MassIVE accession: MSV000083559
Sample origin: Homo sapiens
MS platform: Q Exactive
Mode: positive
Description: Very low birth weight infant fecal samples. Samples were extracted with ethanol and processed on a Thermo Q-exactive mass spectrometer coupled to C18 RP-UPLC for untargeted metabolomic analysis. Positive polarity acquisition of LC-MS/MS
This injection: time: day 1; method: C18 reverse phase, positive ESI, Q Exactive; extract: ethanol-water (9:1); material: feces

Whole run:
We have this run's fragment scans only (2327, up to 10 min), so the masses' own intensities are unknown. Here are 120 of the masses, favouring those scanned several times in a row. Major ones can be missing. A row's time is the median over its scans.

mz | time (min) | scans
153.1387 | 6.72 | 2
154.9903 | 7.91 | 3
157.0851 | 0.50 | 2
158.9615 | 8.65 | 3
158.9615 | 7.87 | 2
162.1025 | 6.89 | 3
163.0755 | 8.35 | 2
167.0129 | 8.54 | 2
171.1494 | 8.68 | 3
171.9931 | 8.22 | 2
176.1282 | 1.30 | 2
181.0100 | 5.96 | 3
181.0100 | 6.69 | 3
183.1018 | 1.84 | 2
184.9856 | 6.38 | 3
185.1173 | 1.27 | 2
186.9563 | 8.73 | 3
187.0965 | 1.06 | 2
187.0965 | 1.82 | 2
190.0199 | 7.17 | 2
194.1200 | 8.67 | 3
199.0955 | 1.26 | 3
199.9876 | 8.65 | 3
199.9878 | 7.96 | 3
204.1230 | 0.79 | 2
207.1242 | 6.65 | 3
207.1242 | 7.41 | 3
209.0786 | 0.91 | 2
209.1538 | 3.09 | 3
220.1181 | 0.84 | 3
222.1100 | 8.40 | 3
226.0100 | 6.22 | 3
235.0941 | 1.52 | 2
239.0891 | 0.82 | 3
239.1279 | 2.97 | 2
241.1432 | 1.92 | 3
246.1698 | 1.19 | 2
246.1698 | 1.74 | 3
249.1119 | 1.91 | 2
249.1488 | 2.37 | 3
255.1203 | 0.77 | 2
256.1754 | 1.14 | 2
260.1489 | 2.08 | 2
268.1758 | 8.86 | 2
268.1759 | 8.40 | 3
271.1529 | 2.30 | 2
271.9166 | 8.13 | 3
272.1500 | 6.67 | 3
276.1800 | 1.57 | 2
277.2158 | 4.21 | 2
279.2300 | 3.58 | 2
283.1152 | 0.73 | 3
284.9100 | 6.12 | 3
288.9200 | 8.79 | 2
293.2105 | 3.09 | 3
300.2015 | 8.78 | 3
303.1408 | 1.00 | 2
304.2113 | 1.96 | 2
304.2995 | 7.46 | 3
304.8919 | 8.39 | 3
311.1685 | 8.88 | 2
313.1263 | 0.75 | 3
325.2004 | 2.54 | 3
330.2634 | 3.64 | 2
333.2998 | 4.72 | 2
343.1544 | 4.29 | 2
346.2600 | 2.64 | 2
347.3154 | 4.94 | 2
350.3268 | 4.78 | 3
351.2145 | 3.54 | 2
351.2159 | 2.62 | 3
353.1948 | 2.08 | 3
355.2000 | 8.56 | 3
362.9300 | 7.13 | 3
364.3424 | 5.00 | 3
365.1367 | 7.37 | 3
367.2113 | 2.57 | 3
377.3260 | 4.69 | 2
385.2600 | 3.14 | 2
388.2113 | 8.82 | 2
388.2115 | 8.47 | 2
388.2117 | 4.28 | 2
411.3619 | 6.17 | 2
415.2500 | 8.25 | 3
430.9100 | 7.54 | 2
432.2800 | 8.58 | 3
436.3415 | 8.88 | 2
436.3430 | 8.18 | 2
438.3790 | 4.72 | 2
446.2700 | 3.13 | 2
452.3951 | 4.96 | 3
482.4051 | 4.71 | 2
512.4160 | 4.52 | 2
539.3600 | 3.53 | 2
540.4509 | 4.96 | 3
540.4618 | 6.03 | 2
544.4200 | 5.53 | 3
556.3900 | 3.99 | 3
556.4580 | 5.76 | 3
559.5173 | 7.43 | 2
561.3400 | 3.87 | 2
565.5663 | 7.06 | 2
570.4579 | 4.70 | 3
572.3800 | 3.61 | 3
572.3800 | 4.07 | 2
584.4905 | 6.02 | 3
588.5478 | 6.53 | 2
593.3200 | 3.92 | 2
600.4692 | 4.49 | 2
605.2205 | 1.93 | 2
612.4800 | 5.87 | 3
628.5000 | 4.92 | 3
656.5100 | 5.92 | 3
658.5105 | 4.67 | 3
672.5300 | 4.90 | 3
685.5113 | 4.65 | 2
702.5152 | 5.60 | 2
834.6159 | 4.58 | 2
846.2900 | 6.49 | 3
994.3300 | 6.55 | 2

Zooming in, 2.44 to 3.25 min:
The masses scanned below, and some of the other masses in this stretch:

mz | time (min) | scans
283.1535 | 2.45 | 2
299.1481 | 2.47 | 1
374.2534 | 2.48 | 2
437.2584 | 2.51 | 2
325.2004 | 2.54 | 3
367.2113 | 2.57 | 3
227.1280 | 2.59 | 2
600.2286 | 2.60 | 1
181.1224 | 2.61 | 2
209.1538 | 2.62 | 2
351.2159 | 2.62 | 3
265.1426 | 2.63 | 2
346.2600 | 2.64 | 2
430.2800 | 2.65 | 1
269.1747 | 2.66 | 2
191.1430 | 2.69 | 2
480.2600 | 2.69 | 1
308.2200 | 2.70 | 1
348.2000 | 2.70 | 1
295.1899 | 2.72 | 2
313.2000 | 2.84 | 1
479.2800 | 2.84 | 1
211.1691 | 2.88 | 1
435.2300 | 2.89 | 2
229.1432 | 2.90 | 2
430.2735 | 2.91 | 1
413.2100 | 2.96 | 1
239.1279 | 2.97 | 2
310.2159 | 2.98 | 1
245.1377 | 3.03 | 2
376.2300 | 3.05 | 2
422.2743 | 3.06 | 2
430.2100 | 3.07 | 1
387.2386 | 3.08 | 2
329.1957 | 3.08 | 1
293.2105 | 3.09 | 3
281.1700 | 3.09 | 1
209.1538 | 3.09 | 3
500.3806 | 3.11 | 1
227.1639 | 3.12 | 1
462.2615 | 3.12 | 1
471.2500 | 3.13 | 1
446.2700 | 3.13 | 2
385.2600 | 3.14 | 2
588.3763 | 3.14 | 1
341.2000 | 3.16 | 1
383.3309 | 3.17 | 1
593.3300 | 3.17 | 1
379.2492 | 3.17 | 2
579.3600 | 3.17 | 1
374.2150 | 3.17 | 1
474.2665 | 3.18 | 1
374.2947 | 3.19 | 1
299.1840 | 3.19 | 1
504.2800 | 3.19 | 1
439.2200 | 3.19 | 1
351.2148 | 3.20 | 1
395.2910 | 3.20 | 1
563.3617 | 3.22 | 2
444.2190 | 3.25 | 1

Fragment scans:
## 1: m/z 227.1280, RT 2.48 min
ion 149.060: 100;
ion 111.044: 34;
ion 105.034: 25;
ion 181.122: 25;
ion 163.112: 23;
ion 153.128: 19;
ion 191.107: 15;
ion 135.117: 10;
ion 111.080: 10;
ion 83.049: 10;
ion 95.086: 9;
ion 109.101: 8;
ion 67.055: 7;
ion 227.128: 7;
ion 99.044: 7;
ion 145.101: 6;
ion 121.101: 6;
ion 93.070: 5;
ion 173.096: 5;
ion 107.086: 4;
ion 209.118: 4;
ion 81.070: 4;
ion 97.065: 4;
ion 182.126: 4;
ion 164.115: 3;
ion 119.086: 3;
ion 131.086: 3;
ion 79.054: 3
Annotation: Ion formula C12H19O4+; adduct and structure open. (p = 1.00).
Peaks:
- 67.055 C5H7+
- 83.049 C5H7O+
- 93.070 C7H9+
- 95.086 C7H11+
- 99.044 C5H7O2+
- 105.034 C7H5O+
- 107.086 C8H11+
- 109.101 C8H13+
- 111.044 C6H7O2+
- 111.080 C7H11O+
- 135.117 C10H15+
- 145.101 C11H13+
- 149.060 C9H9O2+
- 153.128 C10H17O+
- 163.112 C11H15O+
- 173.096 C12H13O+
- 181.122 C11H17O2+
- 191.107 C12H15O2+
- 209.118 C12H17O3+
- 227.128 C12H19O4+ (precursor)

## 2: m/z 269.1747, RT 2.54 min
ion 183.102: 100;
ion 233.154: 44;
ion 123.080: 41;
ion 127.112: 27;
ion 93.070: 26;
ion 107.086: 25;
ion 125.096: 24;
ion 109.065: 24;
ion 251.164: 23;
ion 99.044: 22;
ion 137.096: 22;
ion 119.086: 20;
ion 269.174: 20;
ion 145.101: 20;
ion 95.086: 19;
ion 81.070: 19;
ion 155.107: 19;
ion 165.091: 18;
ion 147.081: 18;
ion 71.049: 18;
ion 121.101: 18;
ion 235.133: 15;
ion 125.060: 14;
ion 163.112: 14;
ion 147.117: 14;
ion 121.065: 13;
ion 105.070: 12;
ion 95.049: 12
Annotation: Ion formula C15H25O4+; adduct and structure open. (p = 1.00).
Peaks:
- 71.049 C4H7O+
- 81.070 C6H9+
- 93.070 C7H9+
- 95.049 C6H7O+
- 95.086 C7H11+
- 99.044 C5H7O2+
- 105.070 C8H9+
- 107.086 C8H11+
- 109.065 C7H9O+
- 119.086 C9H11+
- 121.065 C8H9O+
- 123.080 C8H11O+
- 125.060 C7H9O2+
- 125.096 C8H13O+
- 127.112 C8H15O+
- 137.096 C9H13O+
- 145.101 C11H13+
- 147.081 C10H11O+
- 147.117 C11H15+
- 155.107 C9H15O2+
- 163.112 C11H15O+
- 165.091 C10H13O2+
- 183.102 C10H15O3+
- 233.154 C15H21O2+
- 235.133 C14H19O3+
- 251.164 C15H23O3+
- 269.174 C15H25O4+ (precursor)

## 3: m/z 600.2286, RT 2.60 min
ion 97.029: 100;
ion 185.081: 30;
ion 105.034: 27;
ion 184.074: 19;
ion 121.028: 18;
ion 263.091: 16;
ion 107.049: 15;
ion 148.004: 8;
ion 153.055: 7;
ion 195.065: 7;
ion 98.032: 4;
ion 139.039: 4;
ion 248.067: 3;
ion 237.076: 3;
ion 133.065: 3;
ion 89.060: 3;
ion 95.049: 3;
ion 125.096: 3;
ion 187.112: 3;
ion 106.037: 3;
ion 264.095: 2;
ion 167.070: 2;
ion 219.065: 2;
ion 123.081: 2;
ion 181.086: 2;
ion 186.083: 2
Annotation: Likely formula C27H34O14 ([M+NH4]+, ion C27H38NO14+). (p = 0.97).
Peaks:
- 97.029 C5H5O2+
- 105.034 C7H5O+
- 107.049 C7H7O+
- 121.028 C7H5O2+
- 153.055 C8H9O3+
- 185.081 C9H13O4+
- 195.065 C10H11O4+
- 263.091 C14H15O5+

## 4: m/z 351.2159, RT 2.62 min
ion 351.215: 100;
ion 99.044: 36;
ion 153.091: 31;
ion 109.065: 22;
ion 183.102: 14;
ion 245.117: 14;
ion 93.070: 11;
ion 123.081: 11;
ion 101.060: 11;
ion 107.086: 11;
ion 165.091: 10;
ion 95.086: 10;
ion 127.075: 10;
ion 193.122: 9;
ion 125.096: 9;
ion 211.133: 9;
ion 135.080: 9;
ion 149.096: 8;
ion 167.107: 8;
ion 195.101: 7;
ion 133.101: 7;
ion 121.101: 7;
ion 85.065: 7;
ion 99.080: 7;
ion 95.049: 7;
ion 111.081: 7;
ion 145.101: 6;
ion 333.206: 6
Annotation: Ion formula C20H31O5+; adduct and structure open. (p = 1.00).
Peaks:
- 85.065 C5H9O+
- 93.070 C7H9+
- 95.049 C6H7O+
- 95.086 C7H11+
- 99.044 C5H7O2+
- 99.080 C6H11O+
- 101.060 C5H9O2+
- 107.086 C8H11+
- 109.065 C7H9O+
- 111.081 C7H11O+
- 123.081 C8H11O+
- 125.096 C8H13O+
- 127.075 C7H11O2+
- 133.101 C10H13+
- 135.080 C9H11O+
- 145.101 C11H13+
- 149.096 C10H13O+
- 153.091 C9H13O2+
- 165.091 C10H13O2+
- 167.107 C10H15O2+
- 183.102 C10H15O3+
- 193.122 C12H17O2+
- 195.101 C11H15O3+
- 211.133 C12H19O3+
- 333.206 C20H29O4+
- 351.215 C20H31O5+ (precursor)

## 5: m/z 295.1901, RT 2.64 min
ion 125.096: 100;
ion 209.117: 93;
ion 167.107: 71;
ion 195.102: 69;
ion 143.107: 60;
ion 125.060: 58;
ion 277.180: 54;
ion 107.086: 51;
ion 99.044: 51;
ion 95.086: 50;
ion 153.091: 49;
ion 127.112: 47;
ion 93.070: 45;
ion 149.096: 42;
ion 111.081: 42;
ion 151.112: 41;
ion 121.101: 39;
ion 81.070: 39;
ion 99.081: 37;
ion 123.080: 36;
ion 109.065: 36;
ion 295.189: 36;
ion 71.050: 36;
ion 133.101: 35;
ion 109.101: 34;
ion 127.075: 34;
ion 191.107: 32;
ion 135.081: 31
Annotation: Ion formula C17H27O4+; adduct and structure open. (p = 0.99).
Peaks:
- 71.050 C4H7O+
- 81.070 C6H9+
- 93.070 C7H9+
- 95.086 C7H11+
- 99.044 C5H7O2+
- 99.081 C6H11O+
- 107.086 C8H11+
- 109.065 C7H9O+
- 109.101 C8H13+
- 111.081 C7H11O+
- 123.080 C8H11O+
- 125.060 C7H9O2+
- 125.096 C8H13O+
- 127.075 C7H11O2+
- 127.112 C8H15O+
- 133.101 C10H13+
- 135.081 C9H11O+
- 143.107 C8H15O2+
- 149.096 C10H13O+
- 151.112 C10H15O+
- 153.091 C9H13O2+
- 167.107 C10H15O2+
- 191.107 C12H15O2+
- 195.102 C11H15O3+
- 209.117 C12H17O3+
- 277.180 C17H25O3+
- 295.189 C17H27O4+ (precursor)

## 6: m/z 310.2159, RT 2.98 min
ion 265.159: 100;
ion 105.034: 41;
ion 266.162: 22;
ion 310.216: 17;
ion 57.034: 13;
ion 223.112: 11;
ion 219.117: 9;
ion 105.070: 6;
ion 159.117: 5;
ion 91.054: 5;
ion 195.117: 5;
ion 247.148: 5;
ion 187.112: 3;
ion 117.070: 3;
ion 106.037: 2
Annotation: Ion formula C21H28NO+; adduct and structure open. (p = 1.00). Class: Benzene and substituted derivatives.
Peaks:
- 57.034 C3H5O+
- 91.054 C7H7+
- 105.034 C7H5O+
- 105.070 C8H9+
- 159.117 C12H15+
- 195.117 C15H15+
- 223.112 C16H15O+
- 247.148 C19H19+
- 265.159 C19H21O+
- 310.216 C21H28NO+ (precursor)

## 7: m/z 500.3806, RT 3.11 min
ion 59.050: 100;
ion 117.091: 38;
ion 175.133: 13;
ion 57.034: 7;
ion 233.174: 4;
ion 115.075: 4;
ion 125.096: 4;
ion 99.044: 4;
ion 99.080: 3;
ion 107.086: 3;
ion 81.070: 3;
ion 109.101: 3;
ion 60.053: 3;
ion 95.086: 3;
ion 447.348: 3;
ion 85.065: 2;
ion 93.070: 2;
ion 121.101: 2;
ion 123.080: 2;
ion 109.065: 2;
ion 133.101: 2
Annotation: [M+NH4]+ of C24H50O9; best candidate, uncertain: PPG (8), CC(O)COC(C)COC(C)COC(C)COC(C)COC(C)COC(C)COC(C)CO. (p = 0.59).
Possible structures for C24H50O9 [M+NH4]+ (probability):
- PPG (8), CC(O)COC(C)COC(C)COC(C)COC(C)COC(C)COC(C)COC(C)CO (0.59)
- CC(O)COC(C)COC(C)COC(C)COCC(C)OCC(C)OCC(C)OCC(C)O (0.08)
- other (0.33)
Peaks:
- 57.034 C3H5O+
- 59.050 C3H7O+
- 117.091 C6H13O2+
- 175.133 C9H19O3+
- 233.174 C12H25O4+

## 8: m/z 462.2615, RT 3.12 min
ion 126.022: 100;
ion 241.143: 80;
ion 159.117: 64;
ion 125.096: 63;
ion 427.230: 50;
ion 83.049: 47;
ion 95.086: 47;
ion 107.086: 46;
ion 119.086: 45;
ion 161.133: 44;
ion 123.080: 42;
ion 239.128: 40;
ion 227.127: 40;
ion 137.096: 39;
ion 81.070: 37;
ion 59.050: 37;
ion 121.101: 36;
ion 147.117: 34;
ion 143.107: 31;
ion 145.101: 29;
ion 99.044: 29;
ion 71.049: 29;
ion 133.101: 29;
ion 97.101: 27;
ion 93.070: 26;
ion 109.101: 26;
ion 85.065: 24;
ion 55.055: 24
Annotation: Low-mass fragments fit 161.133 C12H17+, 159.117 C12H15+, 147.117 C11H15+, 145.101 C11H13+, 133.101 C10H13+, 119.086 C9H11+, 109.101 C8H13+, 107.086 C8H11+, 97.101 C7H13+, 95.086 C7H11+, 93.070 C7H9+, 85.065 C5H9O+, 83.049 C5H7O+, 81.070 C6H9+, 71.049 C4H7O+, 59.050 C3H7O+, 55.055 C4H7+. No formula scored well. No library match.

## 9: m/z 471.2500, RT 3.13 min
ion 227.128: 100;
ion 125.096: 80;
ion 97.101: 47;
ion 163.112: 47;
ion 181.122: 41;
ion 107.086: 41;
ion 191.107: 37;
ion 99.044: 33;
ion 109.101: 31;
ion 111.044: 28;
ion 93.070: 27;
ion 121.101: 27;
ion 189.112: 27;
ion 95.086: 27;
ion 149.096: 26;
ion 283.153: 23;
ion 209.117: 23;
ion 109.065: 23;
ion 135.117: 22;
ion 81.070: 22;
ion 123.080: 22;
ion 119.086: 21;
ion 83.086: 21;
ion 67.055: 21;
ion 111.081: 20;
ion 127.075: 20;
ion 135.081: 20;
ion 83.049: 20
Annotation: Low-mass fragments fit 135.117 C10H15+, 119.086 C9H11+, 111.081 C7H11O+, 109.101 C8H13+, 107.086 C8H11+, 97.101 C7H13+, 95.086 C7H11+, 93.070 C7H9+, 83.086 C6H11+, 83.049 C5H7O+, 81.070 C6H9+, 67.055 C5H7+. Tentative formulas, best first: C24H40O7P+ 0.36; C26H35N2O6+ 0.15. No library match.

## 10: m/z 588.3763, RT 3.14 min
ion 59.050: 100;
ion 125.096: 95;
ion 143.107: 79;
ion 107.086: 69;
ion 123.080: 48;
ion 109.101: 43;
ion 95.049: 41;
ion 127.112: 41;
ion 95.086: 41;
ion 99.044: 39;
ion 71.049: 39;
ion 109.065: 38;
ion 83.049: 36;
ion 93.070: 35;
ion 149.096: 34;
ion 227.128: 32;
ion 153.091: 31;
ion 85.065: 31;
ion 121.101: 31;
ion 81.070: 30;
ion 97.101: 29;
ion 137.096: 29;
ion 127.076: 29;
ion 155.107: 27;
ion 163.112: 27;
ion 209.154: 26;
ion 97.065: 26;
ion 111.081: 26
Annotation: Likely formula C30H50O10 ([M+NH4]+, ion C30H54NO10+). A better scan would help confirm this. (p = 0.77).
Peaks:
- 59.050 C3H7O+
- 71.049 C4H7O+
- 81.070 C6H9+
- 83.049 C5H7O+
- 85.065 C5H9O+
- 93.070 C7H9+
- 95.049 C6H7O+
- 95.086 C7H11+
- 97.065 C6H9O+
- 97.101 C7H13+
- 99.044 C5H7O2+
- 107.086 C8H11+
- 109.065 C7H9O+
- 109.101 C8H13+
- 111.081 C7H11O+
- 123.080 C8H11O+
- 125.096 C8H13O+
- 127.076 C7H11O2+
- 127.112 C8H15O+
- 137.096 C9H13O+
- 143.107 C8H15O2+
- 149.096 C10H13O+
- 153.091 C9H13O2+
- 155.107 C9H15O2+
- 163.112 C11H15O+
- 209.154 C13H21O2+
- 227.128 C12H19O4+

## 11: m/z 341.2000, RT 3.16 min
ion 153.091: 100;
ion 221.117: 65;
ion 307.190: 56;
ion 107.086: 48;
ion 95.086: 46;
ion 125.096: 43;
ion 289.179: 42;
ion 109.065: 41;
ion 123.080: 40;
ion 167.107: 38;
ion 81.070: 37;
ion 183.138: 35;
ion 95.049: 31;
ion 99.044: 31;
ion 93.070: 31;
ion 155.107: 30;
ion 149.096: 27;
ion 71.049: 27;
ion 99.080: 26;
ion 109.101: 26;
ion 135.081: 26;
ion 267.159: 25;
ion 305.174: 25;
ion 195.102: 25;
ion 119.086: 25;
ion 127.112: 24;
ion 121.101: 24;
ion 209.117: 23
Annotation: Low-mass fragments fit 149.096 C10H13O+, 125.096 C8H13O+, 119.086 C9H11+, 109.101 C8H13+, 107.086 C8H11+, 95.086 C7H11+, 93.070 C7H9+, 81.070 C6H9+, 71.049 C4H7O+. No formula scored well. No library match.

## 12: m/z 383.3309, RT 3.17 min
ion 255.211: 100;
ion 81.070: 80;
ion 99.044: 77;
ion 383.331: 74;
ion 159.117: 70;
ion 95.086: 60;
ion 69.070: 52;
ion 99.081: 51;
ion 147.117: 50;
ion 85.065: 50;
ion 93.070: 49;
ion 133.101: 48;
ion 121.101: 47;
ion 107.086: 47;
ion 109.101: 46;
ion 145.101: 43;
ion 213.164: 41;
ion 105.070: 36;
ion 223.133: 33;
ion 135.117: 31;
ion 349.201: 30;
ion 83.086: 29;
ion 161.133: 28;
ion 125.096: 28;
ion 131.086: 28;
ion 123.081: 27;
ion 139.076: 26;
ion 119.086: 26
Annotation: Tentative composition C27H43O+. (p = 0.77).
Peaks:
- 69.070 C5H9+
- 81.070 C6H9+
- 83.086 C6H11+
- 85.065 C5H9O+
- 93.070 C7H9+
- 95.086 C7H11+
- 99.081 C6H11O+
- 105.070 C8H9+
- 107.086 C8H11+
- 109.101 C8H13+
- 119.086 C9H11+
- 123.081 C8H11O+
- 125.096 C8H13O+
- 131.086 C10H11+
- 133.101 C10H13+
- 135.117 C10H15+
- 145.101 C11H13+
- 147.117 C11H15+
- 159.117 C12H15+
- 161.133 C12H17+
- 213.164 C16H21+
- 255.211 C19H27+
- 383.331 C27H43O+ (precursor)

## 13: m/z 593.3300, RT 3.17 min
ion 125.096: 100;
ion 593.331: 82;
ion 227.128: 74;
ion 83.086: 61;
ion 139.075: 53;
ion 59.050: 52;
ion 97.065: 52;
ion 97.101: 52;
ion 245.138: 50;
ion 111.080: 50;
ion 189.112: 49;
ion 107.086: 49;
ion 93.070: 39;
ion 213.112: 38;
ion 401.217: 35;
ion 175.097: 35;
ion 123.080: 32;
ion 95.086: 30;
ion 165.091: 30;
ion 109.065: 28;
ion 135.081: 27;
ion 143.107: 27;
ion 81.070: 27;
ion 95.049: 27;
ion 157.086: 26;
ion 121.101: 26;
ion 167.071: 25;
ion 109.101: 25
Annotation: Comes out with scan 10, and together they fit one molecule, C30H50O10, as [M+NH4]+ there and [M+Na]+ here. The ion is then C30H50NaO10+.
Peaks:
- 59.050 C3H7O+
- 81.070 C6H9+
- 83.086 C6H11+
- 93.070 C7H9+
- 95.049 C6H7O+
- 95.086 C7H11+
- 97.065 C6H9O+
- 97.101 C7H13+
- 107.086 C8H11+
- 109.065 C7H9O+
- 109.101 C8H13+
- 111.080 C7H11O+
- 123.080 C8H11O+
- 125.096 C8H13O+
- 135.081 C9H11O+
- 139.075 C8H11O2+
- 143.107 C8H15O2+
- 157.086 C8H13O3+
- 165.091 C10H13O2+
- 167.071 C9H11O3+
- 175.097 C8H15O4+
- 189.112 C9H17O4+
- 213.112 C11H17O4+
- 227.128 C12H19O4+
- 245.138 C12H21O5+
- 593.331 C30H50NaO10+ (precursor)

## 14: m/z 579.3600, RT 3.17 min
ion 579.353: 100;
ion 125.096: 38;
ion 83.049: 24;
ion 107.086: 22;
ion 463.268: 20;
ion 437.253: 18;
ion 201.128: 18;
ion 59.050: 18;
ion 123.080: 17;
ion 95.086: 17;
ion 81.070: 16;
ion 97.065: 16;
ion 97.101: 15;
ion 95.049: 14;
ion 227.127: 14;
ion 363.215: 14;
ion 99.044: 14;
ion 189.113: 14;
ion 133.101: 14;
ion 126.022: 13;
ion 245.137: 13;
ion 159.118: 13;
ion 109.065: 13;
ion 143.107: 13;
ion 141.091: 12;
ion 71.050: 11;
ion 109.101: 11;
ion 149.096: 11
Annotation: Low-mass fragments fit 159.118 C12H15+, 133.101 C10H13+, 125.096 C8H13O+, 109.101 C8H13+, 109.065 C7H9O+, 107.086 C8H11+, 97.101 C7H13+, 95.086 C7H11+, 95.049 C6H7O+, 83.049 C5H7O+, 81.070 C6H9+, 71.050 C4H7O+, 59.050 C3H7O+. No formula scored well. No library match.

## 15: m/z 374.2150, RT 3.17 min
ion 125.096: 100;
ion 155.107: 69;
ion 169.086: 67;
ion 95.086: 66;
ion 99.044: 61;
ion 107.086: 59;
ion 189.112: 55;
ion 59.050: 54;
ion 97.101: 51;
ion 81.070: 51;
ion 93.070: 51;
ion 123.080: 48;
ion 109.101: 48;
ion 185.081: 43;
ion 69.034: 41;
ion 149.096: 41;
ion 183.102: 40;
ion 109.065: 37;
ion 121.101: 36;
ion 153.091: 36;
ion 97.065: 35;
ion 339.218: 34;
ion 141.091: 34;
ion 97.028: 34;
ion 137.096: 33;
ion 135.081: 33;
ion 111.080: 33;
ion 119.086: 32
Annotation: Tentative composition C18H32NO7+. A better scan would help confirm this. (p = 0.68).
Peaks:
- 59.050 C3H7O+
- 69.034 C4H5O+
- 81.070 C6H9+
- 93.070 C7H9+
- 95.086 C7H11+
- 97.028 C5H5O2+
- 97.065 C6H9O+
- 97.101 C7H13+
- 99.044 C5H7O2+
- 107.086 C8H11+
- 109.065 C7H9O+
- 109.101 C8H13+
- 111.080 C7H11O+
- 119.086 C9H11+
- 123.080 C8H11O+
- 125.096 C8H13O+
- 135.081 C9H11O+
- 137.096 C9H13O+
- 141.091 C8H13O2+
- 149.096 C10H13O+
- 153.091 C9H13O2+
- 155.107 C9H15O2+
- 169.086 C9H13O3+
- 183.102 C10H15O3+
- 185.081 C9H13O4+
- 189.112 C9H17O4+

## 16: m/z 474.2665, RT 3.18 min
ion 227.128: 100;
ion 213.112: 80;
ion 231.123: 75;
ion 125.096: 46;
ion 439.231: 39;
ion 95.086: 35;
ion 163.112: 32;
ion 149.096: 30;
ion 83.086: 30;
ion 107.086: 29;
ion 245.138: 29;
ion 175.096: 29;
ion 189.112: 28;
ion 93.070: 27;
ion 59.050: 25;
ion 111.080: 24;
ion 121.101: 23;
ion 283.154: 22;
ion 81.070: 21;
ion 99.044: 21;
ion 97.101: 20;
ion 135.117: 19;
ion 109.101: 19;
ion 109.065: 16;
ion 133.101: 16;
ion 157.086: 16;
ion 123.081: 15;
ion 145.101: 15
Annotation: Neutral losses: H2O + NH3 to 439.231. Low-mass fragments fit 145.101 C11H13+, 135.117 C10H15+, 133.101 C10H13+, 109.101 C8H13+, 107.086 C8H11+, 97.101 C7H13+, 95.086 C7H11+, 93.070 C7H9+, 83.086 C6H11+, 81.070 C6H9+, 59.050 C3H7O+. No formula scored well. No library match.

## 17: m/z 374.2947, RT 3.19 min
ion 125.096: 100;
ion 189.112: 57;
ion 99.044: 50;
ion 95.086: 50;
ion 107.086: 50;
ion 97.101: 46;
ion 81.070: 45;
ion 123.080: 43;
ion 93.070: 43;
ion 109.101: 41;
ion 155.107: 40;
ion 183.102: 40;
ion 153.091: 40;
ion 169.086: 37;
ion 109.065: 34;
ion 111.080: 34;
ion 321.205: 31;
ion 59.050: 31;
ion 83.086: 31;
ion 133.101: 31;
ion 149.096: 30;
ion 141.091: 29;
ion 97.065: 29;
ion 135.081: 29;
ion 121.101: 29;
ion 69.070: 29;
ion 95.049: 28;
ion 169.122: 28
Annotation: Low-mass fragments fit 133.101 C10H13+, 109.101 C8H13+, 107.086 C8H11+, 97.101 C7H13+, 95.086 C7H11+, 93.070 C7H9+, 83.086 C6H11+, 81.070 C6H9+, 69.070 C5H9+, 59.050 C3H7O+. No formula scored well. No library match.

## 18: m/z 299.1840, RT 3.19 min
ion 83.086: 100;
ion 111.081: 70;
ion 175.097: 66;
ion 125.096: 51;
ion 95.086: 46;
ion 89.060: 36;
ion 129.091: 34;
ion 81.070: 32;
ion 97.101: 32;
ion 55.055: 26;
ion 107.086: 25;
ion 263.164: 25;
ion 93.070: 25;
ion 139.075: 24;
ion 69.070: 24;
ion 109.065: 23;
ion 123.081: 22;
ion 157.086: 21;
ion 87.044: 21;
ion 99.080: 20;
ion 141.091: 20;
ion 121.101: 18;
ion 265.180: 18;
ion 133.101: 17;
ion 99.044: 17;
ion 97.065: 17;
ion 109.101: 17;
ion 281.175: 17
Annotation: Tentative composition C16H27O5+. (p = 0.81).
Peaks:
- 55.055 C4H7+
- 69.070 C5H9+
- 81.070 C6H9+
- 83.086 C6H11+
- 87.044 C4H7O2+
- 89.060 C4H9O2+
- 93.070 C7H9+
- 95.086 C7H11+
- 97.065 C6H9O+
- 97.101 C7H13+
- 99.044 C5H7O2+
- 99.080 C6H11O+
- 107.086 C8H11+
- 109.065 C7H9O+
- 109.101 C8H13+
- 111.081 C7H11O+
- 123.081 C8H11O+
- 125.096 C8H13O+
- 129.091 C7H13O2+
- 133.101 C10H13+
- 139.075 C8H11O2+
- 141.091 C8H13O2+
- 157.086 C8H13O3+
- 175.097 C8H15O4+
- 263.164 C16H23O3+
- 281.175 C16H25O4+

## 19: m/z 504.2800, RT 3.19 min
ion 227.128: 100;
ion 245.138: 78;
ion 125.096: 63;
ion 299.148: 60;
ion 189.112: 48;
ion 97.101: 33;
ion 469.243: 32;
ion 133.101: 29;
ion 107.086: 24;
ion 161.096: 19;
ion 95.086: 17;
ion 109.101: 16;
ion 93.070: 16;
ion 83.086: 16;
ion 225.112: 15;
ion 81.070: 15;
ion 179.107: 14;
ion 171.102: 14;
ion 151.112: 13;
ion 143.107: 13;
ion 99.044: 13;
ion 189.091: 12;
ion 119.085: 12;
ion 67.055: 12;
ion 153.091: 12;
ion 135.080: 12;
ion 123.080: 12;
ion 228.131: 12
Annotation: Neutral losses: H2O + NH3 to 469.243. Tentative formulas, best first: C24H42NO10+ 0.78. If right, neutral C24H38O10, [M+NH4]+. Under C24H42NO10+: assigned ions: 469.243 C24H37O9+, 299.148 C15H23O6+, 245.138 C12H21O5+, 227.128 C12H19O4+, 225.112 C12H17O4+, 189.112 C9H17O4+, 189.091 C12H13O2+, 179.107 C11H15O2+, 171.102 C9H15O3+, 161.096 C11H13O+, 153.091 C9H13O2+, 151.112 C10H15O+, 143.107 C8H15O2+, 135.080 C9H11O+, 133.101 C10H13+, 125.096 C8H13O+, 123.080 C8H11O+, 119.085 C9H11+, 109.101 C8H13+, 107.086 C8H11+, 99.044 C5H7O2+, 97.101 C7H13+, 95.086 C7H11+, 93.070 C7H9+, 83.086 C6H11+, 81.070 C6H9+, 67.055 C5H7+. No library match.

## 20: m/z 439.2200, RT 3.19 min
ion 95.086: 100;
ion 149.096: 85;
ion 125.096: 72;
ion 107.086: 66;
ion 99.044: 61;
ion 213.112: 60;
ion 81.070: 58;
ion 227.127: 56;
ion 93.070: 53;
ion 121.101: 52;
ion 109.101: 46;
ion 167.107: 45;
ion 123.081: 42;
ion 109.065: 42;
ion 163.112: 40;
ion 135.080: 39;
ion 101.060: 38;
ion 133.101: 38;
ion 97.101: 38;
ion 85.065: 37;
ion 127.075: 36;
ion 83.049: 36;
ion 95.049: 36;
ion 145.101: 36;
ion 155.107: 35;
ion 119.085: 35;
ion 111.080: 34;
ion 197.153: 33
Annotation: Low-mass fragments fit 145.101 C11H13+, 133.101 C10H13+, 119.085 C9H11+, 109.101 C8H13+, 107.086 C8H11+, 99.044 C5H7O2+, 97.101 C7H13+, 95.086 C7H11+, 93.070 C7H9+, 85.065 C5H9O+, 83.049 C5H7O+, 81.070 C6H9+. No formula scored well. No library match.

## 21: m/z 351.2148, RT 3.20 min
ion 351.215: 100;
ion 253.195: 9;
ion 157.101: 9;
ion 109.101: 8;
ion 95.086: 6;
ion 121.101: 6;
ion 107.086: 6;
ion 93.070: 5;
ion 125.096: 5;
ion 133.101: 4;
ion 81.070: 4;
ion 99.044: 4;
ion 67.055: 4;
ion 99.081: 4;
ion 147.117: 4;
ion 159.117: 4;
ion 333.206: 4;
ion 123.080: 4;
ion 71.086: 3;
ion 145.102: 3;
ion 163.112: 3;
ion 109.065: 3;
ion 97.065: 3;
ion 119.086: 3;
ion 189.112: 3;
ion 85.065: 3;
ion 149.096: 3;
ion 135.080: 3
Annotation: Ion formula C20H31O5+; adduct and structure open. A better scan would help confirm this. (p = 0.92).
Peaks:
- 67.055 C5H7+
- 71.086 C5H11+
- 81.070 C6H9+
- 85.065 C5H9O+
- 93.070 C7H9+
- 95.086 C7H11+
- 97.065 C6H9O+
- 99.044 C5H7O2+
- 99.081 C6H11O+
- 107.086 C8H11+
- 109.065 C7H9O+
- 109.101 C8H13+
- 119.086 C9H11+
- 123.080 C8H11O+
- 125.096 C8H13O+
- 133.101 C10H13+
- 135.080 C9H11O+
- 145.102 C11H13+
- 147.117 C11H15+
- 149.096 C10H13O+
- 157.101 C12H13+
- 159.117 C12H15+
- 163.112 C11H15O+
- 189.112 C9H17O4+
- 253.195 C19H25+
- 333.206 C20H29O4+
- 351.215 C20H31O5+ (precursor)

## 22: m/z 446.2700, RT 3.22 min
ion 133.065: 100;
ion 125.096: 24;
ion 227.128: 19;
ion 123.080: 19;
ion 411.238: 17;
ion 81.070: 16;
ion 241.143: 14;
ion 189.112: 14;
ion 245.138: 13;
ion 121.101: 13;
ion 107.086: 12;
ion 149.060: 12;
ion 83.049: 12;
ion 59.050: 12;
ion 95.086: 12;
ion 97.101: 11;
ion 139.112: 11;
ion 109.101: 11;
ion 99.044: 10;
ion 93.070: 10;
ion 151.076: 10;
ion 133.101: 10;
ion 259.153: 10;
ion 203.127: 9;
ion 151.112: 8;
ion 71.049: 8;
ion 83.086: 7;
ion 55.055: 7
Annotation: Low-mass fragments fit 133.101 C10H13+, 109.101 C8H13+, 107.086 C8H11+, 97.101 C7H13+, 95.086 C7H11+, 93.070 C7H9+, 83.086 C6H11+, 83.049 C5H7O+, 81.070 C6H9+, 71.049 C4H7O+, 59.050 C3H7O+, 55.055 C4H7+. No formula scored well. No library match.

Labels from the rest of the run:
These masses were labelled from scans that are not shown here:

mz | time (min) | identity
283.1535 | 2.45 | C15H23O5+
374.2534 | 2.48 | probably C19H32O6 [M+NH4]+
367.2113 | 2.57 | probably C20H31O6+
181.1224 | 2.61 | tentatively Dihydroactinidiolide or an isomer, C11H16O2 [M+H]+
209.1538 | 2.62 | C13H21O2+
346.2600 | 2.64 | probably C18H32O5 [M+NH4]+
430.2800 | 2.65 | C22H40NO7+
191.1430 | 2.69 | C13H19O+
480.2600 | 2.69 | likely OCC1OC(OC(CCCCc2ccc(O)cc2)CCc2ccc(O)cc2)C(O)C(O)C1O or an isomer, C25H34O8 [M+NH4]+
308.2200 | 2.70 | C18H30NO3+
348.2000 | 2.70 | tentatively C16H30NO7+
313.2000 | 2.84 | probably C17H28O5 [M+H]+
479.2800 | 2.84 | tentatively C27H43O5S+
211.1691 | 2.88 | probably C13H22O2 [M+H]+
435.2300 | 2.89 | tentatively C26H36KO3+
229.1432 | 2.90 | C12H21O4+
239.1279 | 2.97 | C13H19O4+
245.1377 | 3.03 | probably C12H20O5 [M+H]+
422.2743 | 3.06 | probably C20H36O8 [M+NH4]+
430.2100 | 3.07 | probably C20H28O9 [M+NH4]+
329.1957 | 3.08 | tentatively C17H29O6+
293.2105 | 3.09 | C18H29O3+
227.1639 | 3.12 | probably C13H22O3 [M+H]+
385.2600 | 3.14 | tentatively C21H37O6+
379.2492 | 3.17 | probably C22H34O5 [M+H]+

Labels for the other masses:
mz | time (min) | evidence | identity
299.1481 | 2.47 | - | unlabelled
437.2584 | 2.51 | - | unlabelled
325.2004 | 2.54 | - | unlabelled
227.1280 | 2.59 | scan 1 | C12H19O4+
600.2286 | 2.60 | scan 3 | probably C27H34O14 [M+NH4]+
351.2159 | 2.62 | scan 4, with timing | C20H31O5+, though it may just be [M+Na]+ of the molecule that gives 346.2600 (C18H32O5)
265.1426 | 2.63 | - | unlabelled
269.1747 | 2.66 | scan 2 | C15H25O4+
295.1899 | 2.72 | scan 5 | C17H27O4+
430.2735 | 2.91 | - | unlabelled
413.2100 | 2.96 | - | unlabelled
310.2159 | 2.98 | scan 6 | C21H28NO+
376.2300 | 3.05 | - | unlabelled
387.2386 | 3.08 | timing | probably [M+H-H2O]+ of the molecule that gives 422.2743 (C20H36O8)
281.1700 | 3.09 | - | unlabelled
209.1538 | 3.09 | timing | probably [M+H-H2O]+ of the molecule that gives 227.1639 (C13H22O3)
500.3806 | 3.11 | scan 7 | tentatively PPG (8), C24H50O9 [M+NH4]+, usually a lab contaminant
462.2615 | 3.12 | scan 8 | unlabelled
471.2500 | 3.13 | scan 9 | unlabelled
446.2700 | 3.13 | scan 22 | unlabelled
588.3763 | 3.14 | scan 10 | probably C30H50O10 [M+NH4]+
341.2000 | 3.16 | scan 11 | unlabelled
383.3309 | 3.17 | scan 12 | tentatively C27H43O+
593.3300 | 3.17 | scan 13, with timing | probably [M+Na]+ of the molecule that gives 588.3763 (C30H50O10)
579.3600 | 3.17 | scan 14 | unlabelled
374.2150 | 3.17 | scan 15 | tentatively C18H32NO7+
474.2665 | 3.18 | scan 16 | unlabelled
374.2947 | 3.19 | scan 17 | unlabelled
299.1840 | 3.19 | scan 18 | tentatively C16H27O5+
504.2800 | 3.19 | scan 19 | unlabelled
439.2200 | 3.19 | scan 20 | unlabelled
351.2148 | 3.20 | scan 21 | probably C20H31O5+
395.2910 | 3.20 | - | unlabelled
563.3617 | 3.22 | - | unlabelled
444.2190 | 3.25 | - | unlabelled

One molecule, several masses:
- At 3.06 min, 2 masses probably come from one molecule, C20H36O8: 422.2743 [M+NH4]+ and 387.2386 [M+H-H2O]+.
- At 3.12 min, 2 masses probably come from one molecule, C13H22O3: 227.1639 [M+H]+ and 209.1538 [M+H-H2O]+.
- At 3.14 min, 2 masses probably come from one molecule, C30H50O10: 588.3763 [M+NH4]+ and 593.3300 [M+Na]+.